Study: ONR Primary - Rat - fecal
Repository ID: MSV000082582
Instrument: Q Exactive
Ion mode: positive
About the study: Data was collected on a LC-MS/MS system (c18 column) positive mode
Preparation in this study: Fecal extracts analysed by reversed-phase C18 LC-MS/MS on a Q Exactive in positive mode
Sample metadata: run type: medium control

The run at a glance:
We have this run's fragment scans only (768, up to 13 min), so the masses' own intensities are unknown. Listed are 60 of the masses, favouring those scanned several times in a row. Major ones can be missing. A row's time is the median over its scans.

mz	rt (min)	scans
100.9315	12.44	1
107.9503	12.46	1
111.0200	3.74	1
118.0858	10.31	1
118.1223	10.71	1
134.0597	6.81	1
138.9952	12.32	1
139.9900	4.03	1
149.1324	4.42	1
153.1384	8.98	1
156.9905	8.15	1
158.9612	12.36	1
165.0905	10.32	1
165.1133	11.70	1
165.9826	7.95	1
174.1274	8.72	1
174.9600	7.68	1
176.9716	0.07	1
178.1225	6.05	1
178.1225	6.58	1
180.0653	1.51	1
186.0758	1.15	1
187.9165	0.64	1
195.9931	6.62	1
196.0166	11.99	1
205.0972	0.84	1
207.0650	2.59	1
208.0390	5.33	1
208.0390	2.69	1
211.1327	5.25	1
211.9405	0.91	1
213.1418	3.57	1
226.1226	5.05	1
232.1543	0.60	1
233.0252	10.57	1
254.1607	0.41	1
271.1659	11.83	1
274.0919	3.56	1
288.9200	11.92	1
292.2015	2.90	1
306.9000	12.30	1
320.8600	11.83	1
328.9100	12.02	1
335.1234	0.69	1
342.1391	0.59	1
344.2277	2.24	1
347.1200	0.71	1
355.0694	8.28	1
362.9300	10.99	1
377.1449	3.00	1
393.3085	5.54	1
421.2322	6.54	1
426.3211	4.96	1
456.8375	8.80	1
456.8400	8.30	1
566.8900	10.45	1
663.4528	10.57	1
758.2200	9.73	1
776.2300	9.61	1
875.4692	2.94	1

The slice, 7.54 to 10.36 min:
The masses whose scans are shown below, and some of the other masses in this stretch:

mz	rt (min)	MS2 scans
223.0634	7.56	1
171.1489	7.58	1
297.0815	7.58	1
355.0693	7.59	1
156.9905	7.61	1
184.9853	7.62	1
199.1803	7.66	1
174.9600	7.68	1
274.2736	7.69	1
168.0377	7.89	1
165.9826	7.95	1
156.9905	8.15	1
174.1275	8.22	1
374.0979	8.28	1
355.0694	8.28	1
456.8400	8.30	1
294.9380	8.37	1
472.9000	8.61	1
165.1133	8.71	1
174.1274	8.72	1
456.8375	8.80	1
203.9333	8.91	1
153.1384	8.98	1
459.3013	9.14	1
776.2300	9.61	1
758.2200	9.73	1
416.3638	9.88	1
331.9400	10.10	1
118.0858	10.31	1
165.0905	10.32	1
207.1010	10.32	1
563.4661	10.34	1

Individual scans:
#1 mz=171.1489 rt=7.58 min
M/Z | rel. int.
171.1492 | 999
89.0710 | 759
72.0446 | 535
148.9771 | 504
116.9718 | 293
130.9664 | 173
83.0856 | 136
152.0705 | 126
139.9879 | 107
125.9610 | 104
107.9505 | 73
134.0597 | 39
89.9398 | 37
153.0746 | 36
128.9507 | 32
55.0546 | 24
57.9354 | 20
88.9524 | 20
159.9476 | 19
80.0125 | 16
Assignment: [M+H]+ of C9H18N2O; a weak lead is 3-Cyclohexyl-1,1-dimethylurea, CN(C)C(=O)NC1CCCCC1 or something close to it.
Peak formulas, by exact mass:
72.0446: C3H6NO+ loss of C6H13N
83.0856: C6H11+ loss of C3H8N2O
89.0710: C3H9N2O+ loss of C6H10
171.1492: C9H19N2O+ (precursor)
Structure candidates for C9H18N2O [M+H]+, most likely first:
3-Cyclohexyl-1,1-dimethylurea, CN(C)C(=O)NC1CCCCC1 29%
not listed 71%

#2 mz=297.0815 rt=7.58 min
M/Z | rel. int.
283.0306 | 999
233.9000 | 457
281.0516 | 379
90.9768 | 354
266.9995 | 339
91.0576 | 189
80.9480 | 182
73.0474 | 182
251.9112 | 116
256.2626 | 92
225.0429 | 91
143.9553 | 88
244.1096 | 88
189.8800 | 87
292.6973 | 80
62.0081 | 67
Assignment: Reads as metal adduct ion.

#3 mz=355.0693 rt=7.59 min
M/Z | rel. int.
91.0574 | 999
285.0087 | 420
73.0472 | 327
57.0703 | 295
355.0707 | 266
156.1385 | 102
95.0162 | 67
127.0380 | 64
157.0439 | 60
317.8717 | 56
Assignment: Reads as siloxane background ion. This scan alone may not settle the call.

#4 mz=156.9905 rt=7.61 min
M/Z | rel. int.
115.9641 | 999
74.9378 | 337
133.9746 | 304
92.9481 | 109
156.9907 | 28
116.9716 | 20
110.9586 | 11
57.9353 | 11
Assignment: Reads as inorganic or metal-containing ion.

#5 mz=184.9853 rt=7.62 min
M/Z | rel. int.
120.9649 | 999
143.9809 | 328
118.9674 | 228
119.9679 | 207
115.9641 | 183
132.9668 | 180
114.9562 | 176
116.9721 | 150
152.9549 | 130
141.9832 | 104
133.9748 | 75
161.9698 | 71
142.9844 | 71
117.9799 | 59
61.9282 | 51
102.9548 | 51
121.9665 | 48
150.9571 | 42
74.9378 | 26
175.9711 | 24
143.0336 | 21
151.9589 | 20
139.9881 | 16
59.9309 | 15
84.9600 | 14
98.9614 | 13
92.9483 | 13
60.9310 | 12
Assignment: Reads as inorganic or metal-containing ion.

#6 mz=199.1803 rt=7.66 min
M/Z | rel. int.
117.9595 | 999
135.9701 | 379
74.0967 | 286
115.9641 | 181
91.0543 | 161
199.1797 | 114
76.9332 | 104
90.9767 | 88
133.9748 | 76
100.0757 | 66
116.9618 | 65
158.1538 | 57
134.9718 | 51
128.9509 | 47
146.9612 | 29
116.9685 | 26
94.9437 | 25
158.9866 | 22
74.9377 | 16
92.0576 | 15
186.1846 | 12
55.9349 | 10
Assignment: C11H23N2O+; most likely C11H22N2O as [M+H]+. No structure assigned. Some main peaks are unassigned, so the spectrum may be mixed.

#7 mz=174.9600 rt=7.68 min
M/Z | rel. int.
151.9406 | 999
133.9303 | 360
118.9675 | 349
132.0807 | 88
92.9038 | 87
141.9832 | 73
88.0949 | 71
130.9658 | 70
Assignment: Reads as inorganic or metal-containing ion.

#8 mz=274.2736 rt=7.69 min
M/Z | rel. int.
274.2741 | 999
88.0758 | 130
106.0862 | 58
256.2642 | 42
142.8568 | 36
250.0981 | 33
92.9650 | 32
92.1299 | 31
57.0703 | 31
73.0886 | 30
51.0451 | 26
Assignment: [M+H]+ of C16H35NO2; a weak lead is Lauryldiethanolamine, CCCCCCCCCCCCN(CCO)CCO or something close to it.
Peak formulas, by exact mass:
57.0703: C4H9+
88.0758: C4H10NO+
106.0862: C4H12NO2+
256.2642: C16H34NO+ loss of H2O
274.2741: C16H36NO2+ (precursor)

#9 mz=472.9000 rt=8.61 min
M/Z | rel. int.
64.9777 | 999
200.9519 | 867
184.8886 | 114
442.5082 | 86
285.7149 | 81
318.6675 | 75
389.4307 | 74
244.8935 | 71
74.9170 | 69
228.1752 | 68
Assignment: Reads as inorganic or metal-containing ion.

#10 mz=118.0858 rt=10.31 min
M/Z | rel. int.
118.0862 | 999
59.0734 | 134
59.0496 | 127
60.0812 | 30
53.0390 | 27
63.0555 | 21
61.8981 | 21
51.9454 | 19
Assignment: Best ion formula, uncertain: C5H12NO2+.
Peak formulas, by exact mass:
53.0390: C4H5+
59.0496: C3H7O+ loss of C2H5NO
60.0812: C3H10N+ loss of C2H2O2
118.0862: C5H12NO2+ (precursor)

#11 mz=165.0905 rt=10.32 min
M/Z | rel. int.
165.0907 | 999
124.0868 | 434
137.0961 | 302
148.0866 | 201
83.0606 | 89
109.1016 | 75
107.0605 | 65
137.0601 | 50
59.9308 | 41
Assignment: C10H13O2+; most likely C10H12O2 as [M+H]+. No structure assigned.

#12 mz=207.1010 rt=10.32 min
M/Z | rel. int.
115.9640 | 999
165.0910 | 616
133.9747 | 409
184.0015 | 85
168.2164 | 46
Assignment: Best ion formula, uncertain: C12H15O3+. Some main peaks are unassigned, so the spectrum may be mixed.

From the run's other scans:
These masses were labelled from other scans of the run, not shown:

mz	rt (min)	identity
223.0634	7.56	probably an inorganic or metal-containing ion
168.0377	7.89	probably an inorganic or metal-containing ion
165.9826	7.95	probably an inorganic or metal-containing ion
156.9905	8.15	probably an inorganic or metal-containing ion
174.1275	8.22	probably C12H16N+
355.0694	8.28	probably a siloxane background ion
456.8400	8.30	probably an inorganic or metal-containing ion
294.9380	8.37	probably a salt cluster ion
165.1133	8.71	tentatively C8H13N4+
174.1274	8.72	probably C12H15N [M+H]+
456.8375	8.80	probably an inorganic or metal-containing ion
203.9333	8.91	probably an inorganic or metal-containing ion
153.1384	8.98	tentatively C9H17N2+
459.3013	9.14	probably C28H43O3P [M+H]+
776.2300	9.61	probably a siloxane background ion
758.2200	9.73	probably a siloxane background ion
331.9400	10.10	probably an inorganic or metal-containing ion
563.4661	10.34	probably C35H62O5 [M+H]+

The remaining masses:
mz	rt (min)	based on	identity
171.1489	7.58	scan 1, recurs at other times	tentatively 3-Cyclohexyl-1,1-dimethylurea or an isomer, C9H18N2O [M+H]+ (perhaps background, or a peak's tail)
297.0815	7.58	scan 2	probably a metal adduct ion
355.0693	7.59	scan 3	probably a siloxane background ion
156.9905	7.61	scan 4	probably an inorganic or metal-containing ion
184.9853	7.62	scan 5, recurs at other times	probably an inorganic or metal-containing ion (perhaps background, or a peak's tail)
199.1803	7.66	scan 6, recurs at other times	probably C11H22N2O [M+H]+ (the spectrum may be mixed) (perhaps background, or a peak's tail)
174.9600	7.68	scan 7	probably an inorganic or metal-containing ion
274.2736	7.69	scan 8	tentatively Lauryldiethanolamine or an isomer, C16H35NO2 [M+H]+, usually a lab contaminant
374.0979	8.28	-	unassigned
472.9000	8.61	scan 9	probably an inorganic or metal-containing ion
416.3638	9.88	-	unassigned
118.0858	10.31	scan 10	tentatively C5H12NO2+
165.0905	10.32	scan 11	probably C10H12O2 [M+H]+
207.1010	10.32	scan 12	tentatively C12H15O3+ (the spectrum may be mixed)